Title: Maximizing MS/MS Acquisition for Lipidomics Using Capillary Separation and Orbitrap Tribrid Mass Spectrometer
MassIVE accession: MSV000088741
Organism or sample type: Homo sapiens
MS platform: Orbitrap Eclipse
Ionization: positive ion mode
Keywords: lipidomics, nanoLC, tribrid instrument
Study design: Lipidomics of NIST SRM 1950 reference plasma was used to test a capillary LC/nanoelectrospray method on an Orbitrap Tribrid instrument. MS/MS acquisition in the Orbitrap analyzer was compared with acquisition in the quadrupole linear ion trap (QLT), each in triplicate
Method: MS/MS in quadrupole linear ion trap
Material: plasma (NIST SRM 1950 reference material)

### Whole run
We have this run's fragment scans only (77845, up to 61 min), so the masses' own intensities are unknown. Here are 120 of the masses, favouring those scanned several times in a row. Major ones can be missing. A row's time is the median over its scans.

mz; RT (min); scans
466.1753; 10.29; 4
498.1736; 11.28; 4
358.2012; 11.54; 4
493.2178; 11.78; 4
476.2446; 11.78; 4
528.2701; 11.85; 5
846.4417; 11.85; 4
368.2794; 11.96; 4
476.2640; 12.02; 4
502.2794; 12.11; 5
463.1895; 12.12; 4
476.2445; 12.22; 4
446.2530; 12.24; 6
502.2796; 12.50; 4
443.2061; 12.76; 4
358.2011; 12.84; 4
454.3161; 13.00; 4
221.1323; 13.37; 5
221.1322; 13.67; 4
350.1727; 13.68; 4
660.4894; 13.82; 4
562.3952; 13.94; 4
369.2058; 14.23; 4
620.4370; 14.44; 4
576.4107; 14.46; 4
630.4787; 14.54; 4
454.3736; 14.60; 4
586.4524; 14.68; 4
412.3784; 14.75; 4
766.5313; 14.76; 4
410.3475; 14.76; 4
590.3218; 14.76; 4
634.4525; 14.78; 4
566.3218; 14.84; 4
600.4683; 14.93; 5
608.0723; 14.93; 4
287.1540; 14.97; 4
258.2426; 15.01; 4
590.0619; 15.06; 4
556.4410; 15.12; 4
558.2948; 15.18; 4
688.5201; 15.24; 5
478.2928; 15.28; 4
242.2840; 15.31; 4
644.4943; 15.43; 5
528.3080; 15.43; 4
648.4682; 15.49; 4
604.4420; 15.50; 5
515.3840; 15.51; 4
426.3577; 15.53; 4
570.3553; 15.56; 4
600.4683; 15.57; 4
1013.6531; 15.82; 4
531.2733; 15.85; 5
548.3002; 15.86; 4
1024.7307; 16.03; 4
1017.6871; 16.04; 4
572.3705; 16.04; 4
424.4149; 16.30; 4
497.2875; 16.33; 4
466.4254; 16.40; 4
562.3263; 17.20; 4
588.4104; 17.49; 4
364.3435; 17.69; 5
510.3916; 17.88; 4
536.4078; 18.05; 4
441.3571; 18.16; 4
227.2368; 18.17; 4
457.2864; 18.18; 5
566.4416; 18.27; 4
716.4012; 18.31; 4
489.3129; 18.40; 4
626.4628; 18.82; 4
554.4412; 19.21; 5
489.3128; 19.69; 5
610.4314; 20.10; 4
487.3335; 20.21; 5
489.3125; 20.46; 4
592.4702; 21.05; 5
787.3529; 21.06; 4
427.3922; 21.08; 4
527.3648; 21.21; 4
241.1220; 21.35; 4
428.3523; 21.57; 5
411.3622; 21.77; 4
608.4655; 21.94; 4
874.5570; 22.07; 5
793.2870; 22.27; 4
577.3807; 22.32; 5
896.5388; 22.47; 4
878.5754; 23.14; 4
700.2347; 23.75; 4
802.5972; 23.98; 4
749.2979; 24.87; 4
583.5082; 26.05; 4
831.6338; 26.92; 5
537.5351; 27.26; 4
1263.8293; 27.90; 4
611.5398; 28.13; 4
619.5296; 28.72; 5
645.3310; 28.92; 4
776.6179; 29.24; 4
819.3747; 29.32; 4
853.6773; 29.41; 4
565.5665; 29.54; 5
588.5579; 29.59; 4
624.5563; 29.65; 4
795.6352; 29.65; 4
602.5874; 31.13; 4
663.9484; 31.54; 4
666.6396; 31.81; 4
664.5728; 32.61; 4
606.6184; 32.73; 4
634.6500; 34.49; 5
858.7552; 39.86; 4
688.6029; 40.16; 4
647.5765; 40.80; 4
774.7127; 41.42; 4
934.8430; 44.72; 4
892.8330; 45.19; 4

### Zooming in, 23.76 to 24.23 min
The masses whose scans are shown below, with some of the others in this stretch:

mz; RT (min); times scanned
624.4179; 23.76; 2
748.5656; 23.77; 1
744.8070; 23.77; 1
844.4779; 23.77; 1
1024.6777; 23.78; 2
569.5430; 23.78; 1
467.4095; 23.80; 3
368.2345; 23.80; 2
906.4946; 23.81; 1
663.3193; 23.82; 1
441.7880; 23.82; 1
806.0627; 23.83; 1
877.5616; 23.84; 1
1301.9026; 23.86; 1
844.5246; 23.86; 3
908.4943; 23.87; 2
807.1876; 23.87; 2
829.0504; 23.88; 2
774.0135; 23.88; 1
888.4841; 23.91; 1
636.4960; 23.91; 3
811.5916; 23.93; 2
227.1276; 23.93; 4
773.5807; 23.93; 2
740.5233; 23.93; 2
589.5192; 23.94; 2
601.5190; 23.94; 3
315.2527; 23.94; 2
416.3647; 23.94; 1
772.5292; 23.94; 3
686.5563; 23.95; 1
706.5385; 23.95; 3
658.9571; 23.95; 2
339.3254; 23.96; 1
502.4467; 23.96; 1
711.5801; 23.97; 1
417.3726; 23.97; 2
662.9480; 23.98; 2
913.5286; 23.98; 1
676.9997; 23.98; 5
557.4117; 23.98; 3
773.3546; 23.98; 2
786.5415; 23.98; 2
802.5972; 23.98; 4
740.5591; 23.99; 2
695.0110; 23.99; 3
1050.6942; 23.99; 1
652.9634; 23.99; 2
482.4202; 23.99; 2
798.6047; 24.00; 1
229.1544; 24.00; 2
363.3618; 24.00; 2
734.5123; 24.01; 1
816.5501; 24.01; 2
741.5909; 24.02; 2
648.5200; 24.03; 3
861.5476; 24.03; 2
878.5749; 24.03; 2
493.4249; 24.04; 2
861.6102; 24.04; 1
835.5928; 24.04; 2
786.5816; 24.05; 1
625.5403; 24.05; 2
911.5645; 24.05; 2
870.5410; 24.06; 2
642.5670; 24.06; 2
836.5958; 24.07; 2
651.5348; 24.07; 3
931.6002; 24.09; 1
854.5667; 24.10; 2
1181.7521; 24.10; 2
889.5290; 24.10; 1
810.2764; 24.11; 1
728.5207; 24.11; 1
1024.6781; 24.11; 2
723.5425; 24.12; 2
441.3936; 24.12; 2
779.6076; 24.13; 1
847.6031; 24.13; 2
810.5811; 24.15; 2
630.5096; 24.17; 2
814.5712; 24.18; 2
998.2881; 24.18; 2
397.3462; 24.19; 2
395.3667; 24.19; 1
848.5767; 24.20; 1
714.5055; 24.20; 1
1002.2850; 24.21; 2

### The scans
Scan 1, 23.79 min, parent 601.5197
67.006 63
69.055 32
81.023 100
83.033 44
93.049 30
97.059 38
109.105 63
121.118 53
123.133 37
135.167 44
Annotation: Ion formula C39H69O4+; adduct and structure open. A better scan would help confirm this.

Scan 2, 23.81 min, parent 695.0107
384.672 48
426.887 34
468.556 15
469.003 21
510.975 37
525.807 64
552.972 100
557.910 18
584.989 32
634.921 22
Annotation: Reads as inorganic or metal-containing ion. Confidence 0.65.

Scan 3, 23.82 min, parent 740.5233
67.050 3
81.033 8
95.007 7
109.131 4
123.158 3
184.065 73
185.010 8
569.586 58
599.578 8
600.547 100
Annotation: Tentative composition C41H75NO8P+. Confidence 0.81. Likely class: Glycerophospholipids.
Fragment ions: 81.033: C5H5O+

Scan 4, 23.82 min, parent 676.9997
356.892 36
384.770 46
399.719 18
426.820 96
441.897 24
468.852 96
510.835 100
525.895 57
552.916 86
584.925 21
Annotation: Reads as inorganic or metal-containing ion. Confidence 0.65.

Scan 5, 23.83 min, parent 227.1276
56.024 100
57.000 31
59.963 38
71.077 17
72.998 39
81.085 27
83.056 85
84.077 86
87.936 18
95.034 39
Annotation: Ion formula C12H19O4+; adduct and structure open. A better scan would help confirm this. Some main peaks are unassigned, so the spectrum may be mixed.

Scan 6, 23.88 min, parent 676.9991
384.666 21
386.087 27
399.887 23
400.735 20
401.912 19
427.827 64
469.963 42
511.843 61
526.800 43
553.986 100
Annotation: Reads as inorganic or metal-containing ion. Confidence 0.65.

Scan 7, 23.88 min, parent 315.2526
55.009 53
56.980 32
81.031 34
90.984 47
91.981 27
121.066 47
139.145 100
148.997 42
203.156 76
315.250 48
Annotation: Tentative composition C18H35O4+. A better scan would help confirm this. Some main peaks are unassigned, so the spectrum may be mixed.

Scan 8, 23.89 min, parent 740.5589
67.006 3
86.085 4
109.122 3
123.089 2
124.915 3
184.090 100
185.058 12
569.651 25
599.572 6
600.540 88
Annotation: Ion formula C42H79NO7P+; adduct and structure open. A better scan would help confirm this.

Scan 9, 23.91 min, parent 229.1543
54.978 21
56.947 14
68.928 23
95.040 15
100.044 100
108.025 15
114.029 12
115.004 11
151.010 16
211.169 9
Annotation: Tentative composition C11H21N2O3+. A better scan would help confirm this. Some main peaks are unassigned, so the spectrum may be mixed.

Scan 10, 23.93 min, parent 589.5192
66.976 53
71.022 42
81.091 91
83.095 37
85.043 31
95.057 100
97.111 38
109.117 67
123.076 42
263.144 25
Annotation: Tentative composition C38H69O4+. A better scan would help confirm this.

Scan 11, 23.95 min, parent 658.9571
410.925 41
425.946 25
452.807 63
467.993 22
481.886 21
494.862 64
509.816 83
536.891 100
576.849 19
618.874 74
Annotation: Reads as inorganic or metal-containing ion. Confidence 0.65.

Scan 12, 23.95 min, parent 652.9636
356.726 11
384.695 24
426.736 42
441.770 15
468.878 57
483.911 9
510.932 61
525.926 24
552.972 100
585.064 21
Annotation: Reads as inorganic or metal-containing ion. Confidence 0.65.

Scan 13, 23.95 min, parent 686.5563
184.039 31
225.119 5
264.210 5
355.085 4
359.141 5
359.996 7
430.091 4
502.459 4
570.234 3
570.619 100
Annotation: Tentative composition C39H76NO8+. Some main peaks are unassigned, so the spectrum may be mixed.

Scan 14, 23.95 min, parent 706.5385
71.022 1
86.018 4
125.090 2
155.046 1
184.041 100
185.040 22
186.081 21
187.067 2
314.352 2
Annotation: Tentative composition C38H77NO8P+. A better scan would help confirm this.

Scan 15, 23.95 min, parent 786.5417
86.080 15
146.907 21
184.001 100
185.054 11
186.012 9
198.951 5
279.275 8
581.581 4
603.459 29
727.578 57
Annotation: Tentative composition C44H78NNaO7P+. A better scan would help confirm this.

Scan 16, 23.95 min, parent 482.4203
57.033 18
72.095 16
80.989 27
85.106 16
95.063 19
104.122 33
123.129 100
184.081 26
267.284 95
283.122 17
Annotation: Formula: undetermined. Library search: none.

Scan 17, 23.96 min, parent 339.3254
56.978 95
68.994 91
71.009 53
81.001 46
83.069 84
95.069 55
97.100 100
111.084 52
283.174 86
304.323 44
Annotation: Formula: undetermined. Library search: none.

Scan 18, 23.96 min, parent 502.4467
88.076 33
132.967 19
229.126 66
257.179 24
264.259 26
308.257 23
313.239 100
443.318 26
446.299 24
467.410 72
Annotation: Tentative composition C29H60NO5+.

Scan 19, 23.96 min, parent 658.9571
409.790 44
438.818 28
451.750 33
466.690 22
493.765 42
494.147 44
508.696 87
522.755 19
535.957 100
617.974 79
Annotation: Reads as inorganic or metal-containing ion. Confidence 0.65.

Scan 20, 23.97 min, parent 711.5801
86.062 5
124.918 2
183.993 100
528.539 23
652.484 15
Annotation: Tentative composition C41H80N2O5P+. A better scan would help confirm this.

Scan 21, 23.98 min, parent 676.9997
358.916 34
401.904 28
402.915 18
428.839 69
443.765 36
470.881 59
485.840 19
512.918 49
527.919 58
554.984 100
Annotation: Reads as inorganic or metal-containing ion. Confidence 0.65.

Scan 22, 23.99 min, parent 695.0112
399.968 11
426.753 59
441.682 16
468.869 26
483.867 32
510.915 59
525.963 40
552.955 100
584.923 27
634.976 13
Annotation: Reads as inorganic or metal-containing ion. Confidence 0.65.

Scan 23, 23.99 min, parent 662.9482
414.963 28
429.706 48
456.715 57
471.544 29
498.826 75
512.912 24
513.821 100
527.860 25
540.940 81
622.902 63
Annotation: Reads as inorganic or metal-containing ion. Confidence 0.65.

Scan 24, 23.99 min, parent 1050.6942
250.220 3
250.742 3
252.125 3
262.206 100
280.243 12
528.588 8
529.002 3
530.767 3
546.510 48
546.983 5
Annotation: Tentative composition C54H100NO18+. A better scan would help confirm this. Some main peaks are unassigned, so the spectrum may be mixed.

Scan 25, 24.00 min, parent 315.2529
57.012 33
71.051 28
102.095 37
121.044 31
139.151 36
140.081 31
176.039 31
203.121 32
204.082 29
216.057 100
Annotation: Ion formula C18H35O4+; adduct and structure open. A better scan would help confirm this. Some main peaks are unassigned, so the spectrum may be mixed.

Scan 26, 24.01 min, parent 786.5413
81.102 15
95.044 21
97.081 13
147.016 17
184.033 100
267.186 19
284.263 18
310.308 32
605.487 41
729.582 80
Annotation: Tentative composition C44H78NNaO7P+. A better scan would help confirm this.

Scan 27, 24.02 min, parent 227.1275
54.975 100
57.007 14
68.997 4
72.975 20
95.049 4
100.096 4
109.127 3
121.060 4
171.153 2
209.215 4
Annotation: Tentative composition C12H19O4+. A better scan would help confirm this. Some main peaks are unassigned, so the spectrum may be mixed.

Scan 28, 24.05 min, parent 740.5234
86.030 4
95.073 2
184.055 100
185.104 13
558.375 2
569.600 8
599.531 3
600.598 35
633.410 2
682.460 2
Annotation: Tentative composition C41H75NO8P+. A better scan would help confirm this. Some main peaks are unassigned, so the spectrum may be mixed.

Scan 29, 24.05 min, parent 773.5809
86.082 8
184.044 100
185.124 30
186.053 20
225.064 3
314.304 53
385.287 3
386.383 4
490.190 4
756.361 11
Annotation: Tentative composition C42H82N2O8P+.

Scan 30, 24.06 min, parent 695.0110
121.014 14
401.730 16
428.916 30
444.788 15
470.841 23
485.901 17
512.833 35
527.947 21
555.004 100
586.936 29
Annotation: Reads as inorganic or metal-containing ion. Confidence 0.65.

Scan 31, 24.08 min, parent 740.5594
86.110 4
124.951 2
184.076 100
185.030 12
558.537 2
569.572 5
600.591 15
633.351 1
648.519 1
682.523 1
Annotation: Likely the lipid PC O-34:4 (C42H78NO7P, [M+H]+). Confidence 0.80.
Fragment ions: 184.076: C12H10NO+

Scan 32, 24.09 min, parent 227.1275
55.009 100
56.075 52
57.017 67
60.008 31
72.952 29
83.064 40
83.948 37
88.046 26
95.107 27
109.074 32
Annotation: Ion formula C12H19O4+; adduct and structure open. A better scan would help confirm this. Some main peaks are unassigned, so the spectrum may be mixed.

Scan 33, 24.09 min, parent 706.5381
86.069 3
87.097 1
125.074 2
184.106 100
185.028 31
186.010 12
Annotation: Tentative composition C38H77NO8P+. A better scan would help confirm this. Some main peaks are unassigned, so the spectrum may be mixed.

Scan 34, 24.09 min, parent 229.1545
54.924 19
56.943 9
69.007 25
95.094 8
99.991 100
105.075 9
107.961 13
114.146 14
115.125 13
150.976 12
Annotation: Tentative composition C11H21N2O3+. A better scan would help confirm this.

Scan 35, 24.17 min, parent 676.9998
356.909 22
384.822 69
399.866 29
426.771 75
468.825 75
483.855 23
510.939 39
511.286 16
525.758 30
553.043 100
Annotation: Reads as inorganic or metal-containing ion. Confidence 0.65.

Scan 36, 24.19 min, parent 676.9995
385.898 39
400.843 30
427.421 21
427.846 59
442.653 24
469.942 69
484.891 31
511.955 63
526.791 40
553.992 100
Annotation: Reads as inorganic or metal-containing ion. Confidence 0.65.

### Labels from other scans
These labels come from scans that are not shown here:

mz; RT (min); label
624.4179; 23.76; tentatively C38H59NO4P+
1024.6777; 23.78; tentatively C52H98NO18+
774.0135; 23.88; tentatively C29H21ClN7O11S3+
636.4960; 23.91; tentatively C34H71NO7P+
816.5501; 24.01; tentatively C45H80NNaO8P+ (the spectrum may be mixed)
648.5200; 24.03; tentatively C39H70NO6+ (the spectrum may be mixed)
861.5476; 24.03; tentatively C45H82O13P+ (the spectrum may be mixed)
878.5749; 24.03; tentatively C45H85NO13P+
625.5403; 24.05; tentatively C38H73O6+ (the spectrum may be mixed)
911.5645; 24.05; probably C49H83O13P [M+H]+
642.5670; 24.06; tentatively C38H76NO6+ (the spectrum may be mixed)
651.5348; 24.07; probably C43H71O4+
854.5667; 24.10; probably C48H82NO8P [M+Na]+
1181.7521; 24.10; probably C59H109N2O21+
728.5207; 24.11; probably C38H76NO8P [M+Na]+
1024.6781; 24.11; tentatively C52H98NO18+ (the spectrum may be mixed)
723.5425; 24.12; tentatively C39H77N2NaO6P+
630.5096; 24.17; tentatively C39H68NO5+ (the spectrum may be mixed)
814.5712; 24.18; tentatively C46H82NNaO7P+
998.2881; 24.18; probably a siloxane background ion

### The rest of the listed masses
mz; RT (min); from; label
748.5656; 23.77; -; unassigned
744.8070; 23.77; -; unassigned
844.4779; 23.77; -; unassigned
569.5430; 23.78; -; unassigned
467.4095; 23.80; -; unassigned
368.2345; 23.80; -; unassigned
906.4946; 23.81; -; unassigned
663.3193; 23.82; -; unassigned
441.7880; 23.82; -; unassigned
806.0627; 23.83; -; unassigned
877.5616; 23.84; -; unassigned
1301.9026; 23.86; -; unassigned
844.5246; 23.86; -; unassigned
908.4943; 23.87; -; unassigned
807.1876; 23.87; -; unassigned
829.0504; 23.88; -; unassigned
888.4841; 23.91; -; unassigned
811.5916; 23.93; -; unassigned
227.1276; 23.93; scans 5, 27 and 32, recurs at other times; probably C12H19O4+ (the spectrum may be mixed) (perhaps background, or a peak's tail)
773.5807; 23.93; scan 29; tentatively C42H82N2O8P+
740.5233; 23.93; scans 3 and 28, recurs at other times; tentatively C41H75NO8P+ (perhaps background, or a peak's tail)
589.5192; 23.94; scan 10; tentatively C38H69O4+
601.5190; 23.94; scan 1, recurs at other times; probably C39H69O4+ (perhaps background, or a peak's tail)
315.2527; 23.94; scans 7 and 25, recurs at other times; tentatively C18H35O4+ (the spectrum may be mixed) (perhaps background, or a peak's tail)
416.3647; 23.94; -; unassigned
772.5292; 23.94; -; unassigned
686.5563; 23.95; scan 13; tentatively C39H76NO8+ (the spectrum may be mixed)
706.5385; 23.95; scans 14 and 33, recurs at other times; tentatively C38H77NO8P+ (perhaps background, or a peak's tail)
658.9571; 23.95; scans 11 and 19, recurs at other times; probably an inorganic or metal-containing ion (perhaps background, or a peak's tail)
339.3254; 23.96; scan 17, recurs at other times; unassigned (perhaps background, or a peak's tail)
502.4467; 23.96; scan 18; tentatively C29H60NO5+
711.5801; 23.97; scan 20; tentatively C41H80N2O5P+
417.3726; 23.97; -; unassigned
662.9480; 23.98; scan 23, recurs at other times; probably an inorganic or metal-containing ion (perhaps background, or a peak's tail)
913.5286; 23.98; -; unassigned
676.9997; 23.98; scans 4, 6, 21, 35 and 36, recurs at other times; probably an inorganic or metal-containing ion (perhaps background, or a peak's tail)
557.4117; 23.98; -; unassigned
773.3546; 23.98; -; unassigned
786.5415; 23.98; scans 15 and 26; tentatively C44H78NNaO7P+
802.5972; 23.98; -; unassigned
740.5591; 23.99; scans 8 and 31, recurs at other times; likely PC O-34:4, C42H78NO7P [M+H]+ (perhaps background, or a peak's tail)
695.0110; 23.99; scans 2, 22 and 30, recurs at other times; probably an inorganic or metal-containing ion (perhaps background, or a peak's tail)
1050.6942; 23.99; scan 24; tentatively C54H100NO18+ (the spectrum may be mixed)
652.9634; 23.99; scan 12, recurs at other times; probably an inorganic or metal-containing ion (perhaps background, or a peak's tail)
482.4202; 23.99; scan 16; unassigned
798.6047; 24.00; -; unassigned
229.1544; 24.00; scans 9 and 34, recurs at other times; tentatively C11H21N2O3+ (the spectrum may be mixed) (perhaps background, or a peak's tail)
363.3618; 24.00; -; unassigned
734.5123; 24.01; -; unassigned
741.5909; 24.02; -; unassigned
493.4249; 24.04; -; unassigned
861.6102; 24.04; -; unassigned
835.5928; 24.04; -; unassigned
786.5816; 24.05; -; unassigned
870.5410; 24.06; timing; probably [M+K]+ of the molecule that gives 854.5667 (C48H82NO8P)
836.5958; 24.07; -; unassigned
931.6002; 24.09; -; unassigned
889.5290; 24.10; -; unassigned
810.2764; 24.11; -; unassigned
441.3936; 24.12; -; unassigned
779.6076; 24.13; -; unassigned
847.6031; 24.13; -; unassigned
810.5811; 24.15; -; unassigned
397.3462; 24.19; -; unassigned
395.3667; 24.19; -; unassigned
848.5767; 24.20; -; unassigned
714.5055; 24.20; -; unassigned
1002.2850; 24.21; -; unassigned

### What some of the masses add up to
- At 24.10 min, 2 masses probably come from one molecule, C48H82NO8P: 854.5667 [M+Na]+ and 870.5410 [M+K]+.